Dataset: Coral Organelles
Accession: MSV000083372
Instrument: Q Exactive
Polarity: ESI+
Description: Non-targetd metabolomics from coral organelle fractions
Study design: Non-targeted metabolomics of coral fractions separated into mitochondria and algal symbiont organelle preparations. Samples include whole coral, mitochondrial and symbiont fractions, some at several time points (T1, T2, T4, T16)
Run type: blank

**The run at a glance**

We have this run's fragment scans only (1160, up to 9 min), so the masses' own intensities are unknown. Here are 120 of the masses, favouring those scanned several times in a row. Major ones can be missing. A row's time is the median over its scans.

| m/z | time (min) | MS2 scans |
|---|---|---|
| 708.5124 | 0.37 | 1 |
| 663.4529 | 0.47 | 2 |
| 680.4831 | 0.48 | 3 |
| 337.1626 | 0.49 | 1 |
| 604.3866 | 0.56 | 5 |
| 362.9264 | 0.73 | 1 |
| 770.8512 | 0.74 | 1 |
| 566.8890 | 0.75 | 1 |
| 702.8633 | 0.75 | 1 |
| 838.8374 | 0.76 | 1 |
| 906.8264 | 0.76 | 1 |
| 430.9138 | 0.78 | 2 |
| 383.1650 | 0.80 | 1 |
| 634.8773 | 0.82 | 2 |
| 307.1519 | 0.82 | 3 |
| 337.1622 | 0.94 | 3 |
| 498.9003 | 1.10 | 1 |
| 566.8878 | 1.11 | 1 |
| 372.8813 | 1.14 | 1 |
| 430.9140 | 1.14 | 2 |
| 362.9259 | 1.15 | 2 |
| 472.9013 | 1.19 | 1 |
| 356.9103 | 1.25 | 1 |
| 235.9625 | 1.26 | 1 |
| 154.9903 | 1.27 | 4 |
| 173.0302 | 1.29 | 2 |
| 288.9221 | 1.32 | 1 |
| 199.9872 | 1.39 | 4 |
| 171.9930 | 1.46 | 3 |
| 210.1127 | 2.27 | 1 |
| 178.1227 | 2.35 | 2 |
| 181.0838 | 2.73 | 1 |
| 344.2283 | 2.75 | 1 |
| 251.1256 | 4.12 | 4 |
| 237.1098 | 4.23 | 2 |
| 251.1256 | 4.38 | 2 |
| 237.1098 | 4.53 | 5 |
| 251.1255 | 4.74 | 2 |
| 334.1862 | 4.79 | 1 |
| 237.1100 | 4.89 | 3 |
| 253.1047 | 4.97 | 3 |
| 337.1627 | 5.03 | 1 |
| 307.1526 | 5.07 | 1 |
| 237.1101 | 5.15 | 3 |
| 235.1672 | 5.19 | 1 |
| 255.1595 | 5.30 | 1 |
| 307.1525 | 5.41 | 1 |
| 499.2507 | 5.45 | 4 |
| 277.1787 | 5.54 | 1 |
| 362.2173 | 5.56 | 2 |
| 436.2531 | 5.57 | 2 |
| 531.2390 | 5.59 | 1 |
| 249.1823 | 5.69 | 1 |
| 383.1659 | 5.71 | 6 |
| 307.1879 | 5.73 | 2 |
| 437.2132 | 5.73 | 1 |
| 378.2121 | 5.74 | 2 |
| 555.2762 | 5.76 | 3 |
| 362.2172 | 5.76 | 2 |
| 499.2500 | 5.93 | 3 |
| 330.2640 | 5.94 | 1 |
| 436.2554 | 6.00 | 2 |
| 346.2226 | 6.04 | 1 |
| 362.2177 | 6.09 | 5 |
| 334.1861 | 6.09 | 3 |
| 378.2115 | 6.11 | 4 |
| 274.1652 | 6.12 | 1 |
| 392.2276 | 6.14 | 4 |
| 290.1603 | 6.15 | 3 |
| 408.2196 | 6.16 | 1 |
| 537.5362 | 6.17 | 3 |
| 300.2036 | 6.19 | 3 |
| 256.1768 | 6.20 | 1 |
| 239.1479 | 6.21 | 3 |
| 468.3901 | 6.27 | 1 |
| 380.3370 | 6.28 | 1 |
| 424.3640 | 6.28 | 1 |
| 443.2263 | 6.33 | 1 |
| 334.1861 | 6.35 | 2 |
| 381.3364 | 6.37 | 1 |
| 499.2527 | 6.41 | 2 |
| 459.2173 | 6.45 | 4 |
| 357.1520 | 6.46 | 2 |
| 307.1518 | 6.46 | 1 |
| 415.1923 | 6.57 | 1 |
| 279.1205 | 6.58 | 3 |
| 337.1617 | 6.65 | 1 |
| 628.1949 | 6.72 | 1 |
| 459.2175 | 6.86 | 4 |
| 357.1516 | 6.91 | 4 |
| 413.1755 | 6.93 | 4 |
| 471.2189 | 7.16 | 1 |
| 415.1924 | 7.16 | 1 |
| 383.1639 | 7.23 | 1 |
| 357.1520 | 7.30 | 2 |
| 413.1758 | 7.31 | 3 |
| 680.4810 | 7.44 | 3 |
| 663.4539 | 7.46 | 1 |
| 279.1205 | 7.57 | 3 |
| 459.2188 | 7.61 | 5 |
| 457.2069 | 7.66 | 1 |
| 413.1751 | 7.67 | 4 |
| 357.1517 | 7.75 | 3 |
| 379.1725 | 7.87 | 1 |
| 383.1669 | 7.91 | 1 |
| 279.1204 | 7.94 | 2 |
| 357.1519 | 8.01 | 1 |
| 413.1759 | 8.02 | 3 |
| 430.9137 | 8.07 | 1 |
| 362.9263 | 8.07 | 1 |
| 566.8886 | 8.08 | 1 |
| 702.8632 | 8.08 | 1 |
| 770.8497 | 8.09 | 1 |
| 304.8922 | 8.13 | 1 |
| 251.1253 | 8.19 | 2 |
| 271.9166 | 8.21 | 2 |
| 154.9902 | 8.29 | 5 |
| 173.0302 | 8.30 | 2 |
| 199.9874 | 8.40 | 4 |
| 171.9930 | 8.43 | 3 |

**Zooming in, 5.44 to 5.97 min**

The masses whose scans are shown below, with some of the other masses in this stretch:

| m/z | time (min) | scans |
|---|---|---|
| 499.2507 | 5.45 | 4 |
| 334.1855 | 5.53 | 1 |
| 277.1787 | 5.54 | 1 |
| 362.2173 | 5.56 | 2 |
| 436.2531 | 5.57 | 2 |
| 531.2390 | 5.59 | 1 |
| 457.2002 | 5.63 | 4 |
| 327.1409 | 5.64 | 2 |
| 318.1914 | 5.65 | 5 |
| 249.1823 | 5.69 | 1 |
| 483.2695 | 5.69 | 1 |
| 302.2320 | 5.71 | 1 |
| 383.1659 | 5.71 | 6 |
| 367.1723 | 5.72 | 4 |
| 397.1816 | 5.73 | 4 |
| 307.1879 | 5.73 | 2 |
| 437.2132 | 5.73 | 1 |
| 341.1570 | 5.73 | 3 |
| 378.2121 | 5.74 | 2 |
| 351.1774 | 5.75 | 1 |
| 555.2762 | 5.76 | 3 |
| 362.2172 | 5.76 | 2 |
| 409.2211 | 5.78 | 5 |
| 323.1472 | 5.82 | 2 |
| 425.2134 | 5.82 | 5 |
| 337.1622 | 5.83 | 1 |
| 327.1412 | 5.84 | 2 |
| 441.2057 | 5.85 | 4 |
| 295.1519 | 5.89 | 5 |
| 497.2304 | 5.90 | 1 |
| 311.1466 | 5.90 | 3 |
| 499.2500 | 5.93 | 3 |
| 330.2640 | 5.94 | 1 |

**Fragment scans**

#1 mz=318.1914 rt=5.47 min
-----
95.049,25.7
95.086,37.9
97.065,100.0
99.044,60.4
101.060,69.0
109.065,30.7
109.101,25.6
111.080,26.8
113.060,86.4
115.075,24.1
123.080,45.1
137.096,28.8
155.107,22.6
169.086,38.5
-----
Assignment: C15H28NO6+; most likely C15H24O6 as [M+NH4]+. No structure assigned. Estimated probability 0.91.
Assigned peaks: 95.049 C6H7O+; 95.086 C7H11+; 97.065 C6H9O+; 99.044 C5H7O2+; 101.060 C5H9O2+; 109.065 C7H9O+; 109.101 C8H13+; 111.080 C7H11O+; 113.060 C6H9O2+; 115.075 C6H11O2+; 137.096 C9H13O+; 155.107 C9H15O2+; 169.086 C9H13O3+

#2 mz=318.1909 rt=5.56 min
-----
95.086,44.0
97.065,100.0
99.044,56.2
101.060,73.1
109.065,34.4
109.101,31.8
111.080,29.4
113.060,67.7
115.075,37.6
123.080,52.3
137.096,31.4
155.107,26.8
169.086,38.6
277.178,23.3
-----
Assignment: C15H28NO6+; most likely C15H24O6 as [M+NH4]+. No structure assigned. Estimated probability 0.91.
Assigned peaks: 95.086 C7H11+; 97.065 C6H9O+; 99.044 C5H7O2+; 101.060 C5H9O2+; 109.065 C7H9O+; 109.101 C8H13+; 111.080 C7H11O+; 113.060 C6H9O2+; 115.075 C6H11O2+; 137.096 C9H13O+; 155.107 C9H15O2+; 169.086 C9H13O3+

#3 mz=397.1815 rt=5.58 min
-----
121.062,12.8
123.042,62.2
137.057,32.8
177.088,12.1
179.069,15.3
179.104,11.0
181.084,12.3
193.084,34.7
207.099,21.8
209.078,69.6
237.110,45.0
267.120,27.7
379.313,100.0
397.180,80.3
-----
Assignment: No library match. No formula scored well.

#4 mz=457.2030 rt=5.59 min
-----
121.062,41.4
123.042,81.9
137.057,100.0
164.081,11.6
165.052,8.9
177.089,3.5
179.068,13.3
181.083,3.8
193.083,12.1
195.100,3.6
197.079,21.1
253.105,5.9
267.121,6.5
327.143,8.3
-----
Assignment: C20H34NaO10+; most likely C20H34O10 as [M+Na]+. No structure assigned. Estimated probability 0.85.
Assigned peaks: 165.052 C7H10NaO3+; 197.079 C8H14NaO4+; 253.105 C11H18NaO5+; 267.121 C12H20NaO5+; 327.143 C16H23O7+

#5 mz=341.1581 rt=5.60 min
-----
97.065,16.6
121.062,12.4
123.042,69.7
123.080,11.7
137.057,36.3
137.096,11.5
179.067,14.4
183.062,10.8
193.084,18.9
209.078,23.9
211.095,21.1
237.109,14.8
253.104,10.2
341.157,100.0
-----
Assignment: C15H26NaO7+; most likely C15H26O7 as [M+Na]+. No structure assigned. Estimated probability 0.92.
Assigned peaks: 97.065 C6H9O+; 137.096 C9H13O+; 183.062 C7H12NaO4+; 211.095 C9H16NaO4+; 253.104 C11H18NaO5+ loss of C4H8O2; 341.157 C15H26NaO7+ precursor

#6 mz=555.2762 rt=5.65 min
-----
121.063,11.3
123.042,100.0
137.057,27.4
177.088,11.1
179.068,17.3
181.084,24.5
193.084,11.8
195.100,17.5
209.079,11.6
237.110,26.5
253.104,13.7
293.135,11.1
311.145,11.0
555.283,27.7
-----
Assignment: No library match. Candidate ion formulas, none certain: C26H44NaO11+ 0.09.

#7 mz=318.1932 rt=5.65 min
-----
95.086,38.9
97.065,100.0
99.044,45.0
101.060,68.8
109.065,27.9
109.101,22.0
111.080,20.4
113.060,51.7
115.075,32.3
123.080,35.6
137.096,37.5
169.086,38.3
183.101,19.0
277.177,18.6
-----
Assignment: C15H28NO6+; most likely C15H24O6 as [M+NH4]+. No structure assigned. Estimated probability 0.91.
Assigned peaks: 95.086 C7H11+; 97.065 C6H9O+; 99.044 C5H7O2+; 101.060 C5H9O2+; 109.065 C7H9O+; 109.101 C8H13+; 111.080 C7H11O+; 113.060 C6H9O2+; 115.075 C6H11O2+; 137.096 C9H13O+; 169.086 C9H13O3+; 183.101 C10H15O3+

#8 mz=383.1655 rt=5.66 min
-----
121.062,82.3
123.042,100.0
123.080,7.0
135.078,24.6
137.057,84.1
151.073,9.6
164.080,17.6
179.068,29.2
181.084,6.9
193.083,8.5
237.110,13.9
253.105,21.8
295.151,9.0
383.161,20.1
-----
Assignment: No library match. No formula scored well.

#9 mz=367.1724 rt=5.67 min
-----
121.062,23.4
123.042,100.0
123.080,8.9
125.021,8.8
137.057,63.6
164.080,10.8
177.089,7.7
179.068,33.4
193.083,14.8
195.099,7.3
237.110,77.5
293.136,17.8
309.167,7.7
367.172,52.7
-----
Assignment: C17H28NaO7+; most likely C17H28O7 as [M+Na]+. No structure assigned. Estimated probability 0.84.
Assigned peaks: 125.021 C4H6NaO3+; 177.089 C9H14NaO2+; 293.136 C14H22NaO5+ loss of C3H6O2; 309.167 C15H26NaO5+ loss of C2H2O2; 367.172 C17H28NaO7+ precursor

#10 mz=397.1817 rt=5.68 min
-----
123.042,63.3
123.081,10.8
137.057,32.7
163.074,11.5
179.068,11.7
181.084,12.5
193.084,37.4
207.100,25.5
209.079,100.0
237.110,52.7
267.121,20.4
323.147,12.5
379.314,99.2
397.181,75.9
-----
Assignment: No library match. No formula scored well.

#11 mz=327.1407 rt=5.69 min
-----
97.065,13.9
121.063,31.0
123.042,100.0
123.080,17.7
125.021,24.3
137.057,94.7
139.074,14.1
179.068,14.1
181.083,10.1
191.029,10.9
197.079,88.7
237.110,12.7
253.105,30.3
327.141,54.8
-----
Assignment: C14H24NaO7+; most likely C14H24O7 as [M+Na]+. No structure assigned. Estimated probability 0.74.
Assigned peaks: 97.065 C6H9O+; 125.021 C4H6NaO3+; 139.074 C6H12NaO2+; 197.079 C8H14NaO4+; 253.105 C11H18NaO5+ loss of C3H6O2; 327.141 C14H24NaO7+ precursor

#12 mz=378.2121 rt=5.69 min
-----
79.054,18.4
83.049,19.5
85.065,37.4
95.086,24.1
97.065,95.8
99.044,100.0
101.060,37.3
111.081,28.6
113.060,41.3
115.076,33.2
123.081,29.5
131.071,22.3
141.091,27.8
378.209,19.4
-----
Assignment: Tentative composition C17H32NO8+. This scan alone may not settle the call. Estimated probability 0.77.
Assigned peaks: 79.054 C6H7+; 83.049 C5H7O+; 85.065 C5H9O+; 95.086 C7H11+; 97.065 C6H9O+; 99.044 C5H7O2+; 101.060 C5H9O2+; 111.081 C7H11O+; 113.060 C6H9O2+; 115.076 C6H11O2+; 131.071 C6H11O3+; 141.091 C8H13O2+; 378.209 C17H32NO8+ precursor

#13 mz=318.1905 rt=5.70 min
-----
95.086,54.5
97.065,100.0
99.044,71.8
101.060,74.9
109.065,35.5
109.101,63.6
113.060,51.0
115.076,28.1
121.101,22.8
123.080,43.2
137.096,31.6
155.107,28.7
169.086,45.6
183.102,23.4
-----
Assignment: C15H28NO6+; most likely C15H24O6 as [M+NH4]+. No structure assigned. Estimated probability 0.92.
Assigned peaks: 95.086 C7H11+; 97.065 C6H9O+; 99.044 C5H7O2+; 101.060 C5H9O2+; 109.065 C7H9O+; 109.101 C8H13+; 113.060 C6H9O2+; 115.076 C6H11O2+; 121.101 C9H13+; 137.096 C9H13O+; 155.107 C9H15O2+; 169.086 C9H13O3+; 183.102 C10H15O3+

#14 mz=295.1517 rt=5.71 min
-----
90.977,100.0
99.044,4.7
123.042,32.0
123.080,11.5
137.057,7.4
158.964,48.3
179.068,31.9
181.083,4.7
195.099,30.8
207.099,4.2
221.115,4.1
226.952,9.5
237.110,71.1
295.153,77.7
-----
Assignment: Tentative composition C14H24NaO5+. Estimated probability 0.58.
Assigned peaks: 99.044 C5H7O2+; 207.099 C10H16NaO3+ loss of C4H8O2; 221.115 C11H18NaO3+ loss of C3H6O2; 295.153 C14H24NaO5+ precursor

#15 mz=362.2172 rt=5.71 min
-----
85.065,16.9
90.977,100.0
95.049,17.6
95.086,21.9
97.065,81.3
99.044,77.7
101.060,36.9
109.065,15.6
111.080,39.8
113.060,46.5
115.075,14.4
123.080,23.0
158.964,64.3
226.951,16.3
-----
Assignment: C17H32NO7+; most likely C17H28O7 as [M+NH4]+. No structure assigned. Estimated probability 0.73.
Assigned peaks: 85.065 C5H9O+; 95.049 C6H7O+; 95.086 C7H11+; 97.065 C6H9O+; 99.044 C5H7O2+; 101.060 C5H9O2+; 109.065 C7H9O+; 111.080 C7H11O+; 113.060 C6H9O2+; 115.075 C6H11O2+

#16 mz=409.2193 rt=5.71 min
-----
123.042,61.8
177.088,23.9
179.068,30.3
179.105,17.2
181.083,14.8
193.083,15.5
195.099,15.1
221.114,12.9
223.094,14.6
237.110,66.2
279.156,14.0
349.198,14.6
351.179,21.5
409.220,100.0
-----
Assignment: C20H34NaO7+; most likely C20H34O7 as [M+Na]+. No structure assigned. Estimated probability 0.89.
Assigned peaks: 177.088 C9H14NaO2+; 179.105 C9H16NaO2+; 221.114 C11H18NaO3+; 223.094 C10H16NaO4+; 279.156 C14H24NaO4+; 349.198 C18H30NaO5+ loss of C2H4O2; 351.179 C17H28NaO6+ loss of C3H6O; 409.220 C20H34NaO7+ precursor

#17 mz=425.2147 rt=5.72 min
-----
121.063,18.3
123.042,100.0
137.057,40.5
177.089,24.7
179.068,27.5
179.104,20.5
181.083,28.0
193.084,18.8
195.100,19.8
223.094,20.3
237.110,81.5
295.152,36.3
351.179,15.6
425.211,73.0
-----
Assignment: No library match. Candidate ion formulas, none certain: C20H34NaO8+ 0.26.

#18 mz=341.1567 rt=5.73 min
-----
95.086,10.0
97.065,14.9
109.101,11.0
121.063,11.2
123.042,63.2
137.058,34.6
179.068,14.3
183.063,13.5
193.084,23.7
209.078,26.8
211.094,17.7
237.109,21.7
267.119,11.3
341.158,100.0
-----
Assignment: C15H26NaO7+; most likely C15H26O7 as [M+Na]+. No structure assigned. Estimated probability 0.74.
Assigned peaks: 95.086 C7H11+; 97.065 C6H9O+; 109.101 C8H13+; 183.063 C7H12NaO4+; 211.094 C9H16NaO4+; 341.158 C15H26NaO7+ precursor

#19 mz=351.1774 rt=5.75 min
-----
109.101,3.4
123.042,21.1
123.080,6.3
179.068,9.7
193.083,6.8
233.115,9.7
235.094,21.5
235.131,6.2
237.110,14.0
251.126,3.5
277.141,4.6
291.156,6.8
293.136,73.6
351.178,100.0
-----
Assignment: C17H28NaO6+; most likely C17H28O6 as [M+Na]+. No structure assigned. Estimated probability 0.87.
Assigned peaks: 109.101 C8H13+; 233.115 C12H18NaO3+; 235.094 C11H16NaO4+; 235.131 C12H20NaO3+; 251.126 C12H20NaO4+; 277.141 C14H22NaO4+ loss of C3H6O2; 291.156 C15H24NaO4+ loss of C2H4O2; 293.136 C14H22NaO5+ loss of C3H6O; 351.178 C17H28NaO6+ precursor

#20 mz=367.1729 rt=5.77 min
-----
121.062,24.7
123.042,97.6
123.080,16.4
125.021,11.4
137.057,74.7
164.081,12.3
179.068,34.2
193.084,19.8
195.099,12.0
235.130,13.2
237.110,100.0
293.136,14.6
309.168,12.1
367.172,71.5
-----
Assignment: C17H28NaO7+; most likely C17H28O7 as [M+Na]+. No structure assigned. Estimated probability 0.84.
Assigned peaks: 125.021 C4H6NaO3+; 235.130 C12H20NaO3+; 293.136 C14H22NaO5+ loss of C3H6O2; 309.168 C15H26NaO5+ loss of C2H2O2; 367.172 C17H28NaO7+ precursor

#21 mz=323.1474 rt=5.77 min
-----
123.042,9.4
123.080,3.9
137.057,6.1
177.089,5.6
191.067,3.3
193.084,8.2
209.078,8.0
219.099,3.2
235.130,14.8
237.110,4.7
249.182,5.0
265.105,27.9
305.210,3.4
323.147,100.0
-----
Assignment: C15H24NaO6+; most likely C15H24O6 as [M+Na]+. No structure assigned. Estimated probability 0.87.
Assigned peaks: 177.089 C9H14NaO2+; 191.067 C9H12NaO3+; 219.099 C11H16NaO3+; 235.130 C12H20NaO3+ loss of C3H4O3; 265.105 C12H18NaO5+ loss of C3H6O; 323.147 C15H24NaO6+ precursor

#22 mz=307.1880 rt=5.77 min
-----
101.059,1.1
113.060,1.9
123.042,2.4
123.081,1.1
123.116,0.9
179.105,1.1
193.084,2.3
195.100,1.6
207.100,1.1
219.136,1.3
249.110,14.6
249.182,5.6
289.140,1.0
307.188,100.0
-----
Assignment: Tentative composition C16H28NaO4+. Another ion of the same compound would help confirm this. Estimated probability 0.87.
Assigned peaks: 101.059 C5H9O2+; 113.060 C6H9O2+; 123.116 C9H15+; 179.105 C9H16NaO2+; 207.100 C10H16NaO3+; 219.136 C12H20NaO2+ loss of C4H8O2; 249.110 C12H18NaO4+ loss of C4H10; 249.182 C14H26NaO2+ loss of C2H2O2; 307.188 C16H28NaO4+ precursor

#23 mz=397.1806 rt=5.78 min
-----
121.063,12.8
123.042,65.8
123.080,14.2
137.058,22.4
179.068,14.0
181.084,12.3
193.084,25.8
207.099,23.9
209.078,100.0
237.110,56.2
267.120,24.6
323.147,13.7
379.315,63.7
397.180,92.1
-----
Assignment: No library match. No formula scored well.

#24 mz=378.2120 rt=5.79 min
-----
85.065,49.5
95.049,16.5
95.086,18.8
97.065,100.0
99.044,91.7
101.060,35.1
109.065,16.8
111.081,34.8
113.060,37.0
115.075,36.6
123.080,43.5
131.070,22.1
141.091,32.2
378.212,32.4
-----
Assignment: Tentative composition C17H32NO8+. Estimated probability 0.79.
Chance of each structure for C17H28O8 [M+NH4]+: CC(=O)CCC1(C)COC(COC(=O)CCC2(C)OCC(CO)O2)O1: 10%; something else: 90%
Assigned peaks: 85.065 C5H9O+; 95.049 C6H7O+; 95.086 C7H11+; 97.065 C6H9O+; 99.044 C5H7O2+; 101.060 C5H9O2+; 109.065 C7H9O+; 111.081 C7H11O+; 113.060 C6H9O2+; 115.075 C6H11O2+; 131.070 C6H11O3+; 141.091 C8H13O2+; 378.212 C17H32NO8+ precursor

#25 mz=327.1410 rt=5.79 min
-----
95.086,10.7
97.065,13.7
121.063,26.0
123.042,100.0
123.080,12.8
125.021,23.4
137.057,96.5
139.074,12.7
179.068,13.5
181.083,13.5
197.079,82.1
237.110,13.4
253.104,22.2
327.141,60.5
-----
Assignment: C14H24NaO7+; most likely C14H24O7 as [M+Na]+. No structure assigned. Estimated probability 0.73.
Assigned peaks: 95.086 C7H11+; 97.065 C6H9O+; 125.021 C4H6NaO3+; 139.074 C6H12NaO2+; 197.079 C8H14NaO4+; 253.104 C11H18NaO5+ loss of C3H6O2; 327.141 C14H24NaO7+ precursor

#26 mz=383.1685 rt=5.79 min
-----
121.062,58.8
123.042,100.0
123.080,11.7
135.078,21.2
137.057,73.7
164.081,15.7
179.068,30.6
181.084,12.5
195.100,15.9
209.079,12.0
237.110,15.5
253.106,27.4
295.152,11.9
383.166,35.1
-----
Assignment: C17H28NaO8+; most likely C17H28O8 as [M+Na]+. No structure assigned. Estimated probability 0.82.
Assigned peaks: 135.078 C7H12NaO+; 253.106 C11H18NaO5+; 295.152 C14H24NaO5+ loss of C3H4O3; 383.166 C17H28NaO8+ precursor

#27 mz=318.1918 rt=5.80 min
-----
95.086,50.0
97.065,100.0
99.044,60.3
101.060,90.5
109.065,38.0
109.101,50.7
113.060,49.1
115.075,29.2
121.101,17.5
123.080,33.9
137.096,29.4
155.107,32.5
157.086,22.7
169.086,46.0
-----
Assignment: C15H28NO6+; most likely C15H24O6 as [M+NH4]+. No structure assigned. Estimated probability 0.93.
Assigned peaks: 95.086 C7H11+; 97.065 C6H9O+; 99.044 C5H7O2+; 101.060 C5H9O2+; 109.065 C7H9O+; 109.101 C8H13+; 113.060 C6H9O2+; 115.075 C6H11O2+; 121.101 C9H13+; 137.096 C9H13O+; 155.107 C9H15O2+; 157.086 C8H13O3+; 169.086 C9H13O3+

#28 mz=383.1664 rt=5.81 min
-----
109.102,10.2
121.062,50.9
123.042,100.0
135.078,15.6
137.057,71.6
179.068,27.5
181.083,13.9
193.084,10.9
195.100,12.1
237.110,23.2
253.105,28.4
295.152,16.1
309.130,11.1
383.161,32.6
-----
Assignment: C17H28NaO8+; most likely C17H28O8 as [M+Na]+. No structure assigned. Estimated probability 0.83.
Assigned peaks: 109.102 C8H13+; 135.078 C7H12NaO+; 253.105 C11H18NaO5+; 295.152 C14H24NaO5+ loss of C3H4O3; 309.130 C14H22NaO6+ loss of C3H6O2

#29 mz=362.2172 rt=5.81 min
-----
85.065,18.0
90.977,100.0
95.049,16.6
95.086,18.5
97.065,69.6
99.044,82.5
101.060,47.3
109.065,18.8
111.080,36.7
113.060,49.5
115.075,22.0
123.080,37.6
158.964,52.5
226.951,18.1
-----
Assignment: C17H32NO7+; most likely C17H28O7 as [M+NH4]+. No structure assigned. Estimated probability 0.73.
Assigned peaks: 85.065 C5H9O+; 95.049 C6H7O+; 95.086 C7H11+; 97.065 C6H9O+; 99.044 C5H7O2+; 101.060 C5H9O2+; 109.065 C7H9O+; 111.080 C7H11O+; 113.060 C6H9O2+; 115.075 C6H11O2+

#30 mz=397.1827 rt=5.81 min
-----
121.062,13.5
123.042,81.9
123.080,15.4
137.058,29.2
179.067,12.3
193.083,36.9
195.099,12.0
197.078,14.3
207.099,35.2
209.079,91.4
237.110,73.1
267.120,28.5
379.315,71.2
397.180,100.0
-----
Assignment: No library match. Candidate ion formulas, none certain: C18H30NaO8+ 0.13.

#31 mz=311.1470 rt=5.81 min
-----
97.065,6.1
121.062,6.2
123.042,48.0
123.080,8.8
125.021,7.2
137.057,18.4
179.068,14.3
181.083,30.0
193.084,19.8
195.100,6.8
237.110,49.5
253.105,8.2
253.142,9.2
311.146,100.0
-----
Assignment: C14H24NaO6+; most likely C14H24O6 as [M+Na]+. No structure assigned. Estimated probability 0.87.
Assigned peaks: 97.065 C6H9O+; 125.021 C4H6NaO3+; 253.105 C11H18NaO5+ loss of C3H6O; 253.142 C12H22NaO4+ loss of C2H2O2; 311.146 C14H24NaO6+ precursor

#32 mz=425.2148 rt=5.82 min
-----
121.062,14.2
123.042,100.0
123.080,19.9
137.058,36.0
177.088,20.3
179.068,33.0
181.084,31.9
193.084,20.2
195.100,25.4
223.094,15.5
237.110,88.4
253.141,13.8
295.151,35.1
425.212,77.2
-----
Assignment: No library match. Candidate ion formulas, none certain: C20H34NaO8+ 0.30.

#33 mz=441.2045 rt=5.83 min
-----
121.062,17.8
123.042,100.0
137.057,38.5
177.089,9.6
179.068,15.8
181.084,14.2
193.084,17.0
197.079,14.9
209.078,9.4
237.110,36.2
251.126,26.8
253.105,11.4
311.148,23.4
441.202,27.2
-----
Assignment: Likely magnesium adduct ion: MgC17H34N2O8Na+. Estimated probability 0.56.

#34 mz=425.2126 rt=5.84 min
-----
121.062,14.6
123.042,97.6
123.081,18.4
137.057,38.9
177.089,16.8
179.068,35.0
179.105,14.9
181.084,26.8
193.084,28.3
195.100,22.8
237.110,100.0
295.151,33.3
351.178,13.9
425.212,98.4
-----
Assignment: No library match. No formula scored well.

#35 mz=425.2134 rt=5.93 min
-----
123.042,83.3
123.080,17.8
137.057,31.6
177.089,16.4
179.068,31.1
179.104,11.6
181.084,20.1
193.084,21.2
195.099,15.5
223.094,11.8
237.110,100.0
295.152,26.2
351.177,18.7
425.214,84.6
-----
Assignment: C20H34NaO8+; most likely C20H34O8 as [M+Na]+. No structure assigned. Estimated probability 0.91.
Assigned peaks: 177.089 C9H14NaO2+; 179.104 C9H16NaO2+; 223.094 C10H16NaO4+; 295.152 C14H24NaO5+; 351.177 C17H28NaO6+ loss of C3H6O2; 425.214 C20H34NaO8+ precursor

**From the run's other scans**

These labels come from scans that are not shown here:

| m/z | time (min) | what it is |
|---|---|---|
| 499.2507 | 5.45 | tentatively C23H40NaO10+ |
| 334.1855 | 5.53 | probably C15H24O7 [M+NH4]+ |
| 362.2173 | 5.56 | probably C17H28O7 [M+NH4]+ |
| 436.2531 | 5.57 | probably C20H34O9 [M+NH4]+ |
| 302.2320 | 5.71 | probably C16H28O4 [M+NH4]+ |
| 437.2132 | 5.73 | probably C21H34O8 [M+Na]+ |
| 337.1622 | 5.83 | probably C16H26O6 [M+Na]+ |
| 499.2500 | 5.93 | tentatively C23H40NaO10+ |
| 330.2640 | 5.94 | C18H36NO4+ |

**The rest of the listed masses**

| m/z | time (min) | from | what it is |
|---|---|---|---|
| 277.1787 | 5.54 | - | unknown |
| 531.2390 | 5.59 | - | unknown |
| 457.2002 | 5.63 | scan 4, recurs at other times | probably C20H34O10 [M+Na]+ (perhaps background, or a peak's tail) |
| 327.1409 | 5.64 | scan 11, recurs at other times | probably C14H24O7 [M+Na]+ (perhaps background, or a peak's tail) |
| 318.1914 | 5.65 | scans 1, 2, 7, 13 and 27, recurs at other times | probably C15H24O6 [M+NH4]+ (perhaps background, or a peak's tail) |
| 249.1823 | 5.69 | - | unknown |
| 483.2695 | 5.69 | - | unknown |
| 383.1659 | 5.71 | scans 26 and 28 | probably C17H28O8 [M+Na]+ |
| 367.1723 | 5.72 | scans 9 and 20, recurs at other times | probably C17H28O7 [M+Na]+ (perhaps background, or a peak's tail) |
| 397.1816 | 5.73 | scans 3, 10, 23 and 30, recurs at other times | unknown (perhaps background, or a peak's tail) |
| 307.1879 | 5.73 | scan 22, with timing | probably [M+Na]+ of the molecule that gives 302.2320 (C16H28O4) |
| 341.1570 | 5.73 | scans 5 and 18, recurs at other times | probably C15H26O7 [M+Na]+ (perhaps background, or a peak's tail) |
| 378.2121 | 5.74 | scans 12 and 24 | tentatively C17H32NO8+ |
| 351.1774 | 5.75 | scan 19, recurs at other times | probably C17H28O6 [M+Na]+ (perhaps background, or a peak's tail) |
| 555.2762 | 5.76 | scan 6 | unknown |
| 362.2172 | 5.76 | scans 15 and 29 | probably C17H28O7 [M+NH4]+ |
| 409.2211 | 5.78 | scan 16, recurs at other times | probably C20H34O7 [M+Na]+ (perhaps background, or a peak's tail) |
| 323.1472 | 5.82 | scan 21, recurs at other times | probably C15H24O6 [M+Na]+ (perhaps background, or a peak's tail) |
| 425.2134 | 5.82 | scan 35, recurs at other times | probably C20H34O8 [M+Na]+ (perhaps background, or a peak's tail) |
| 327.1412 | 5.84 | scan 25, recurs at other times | probably C14H24O7 [M+Na]+ (perhaps background, or a peak's tail) |
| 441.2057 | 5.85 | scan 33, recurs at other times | probably a magnesium adduct ion (perhaps background, or a peak's tail) |
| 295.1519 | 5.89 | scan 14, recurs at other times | tentatively C14H24NaO5+ (perhaps background, or a peak's tail) |
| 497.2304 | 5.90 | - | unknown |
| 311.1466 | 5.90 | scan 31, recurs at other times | probably C14H24O6 [M+Na]+ (perhaps background, or a peak's tail) |

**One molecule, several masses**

- At 5.71 min, 2 masses probably come from one molecule, C16H28O4: 302.2320 [M+NH4]+ and 307.1879 [M+Na]+.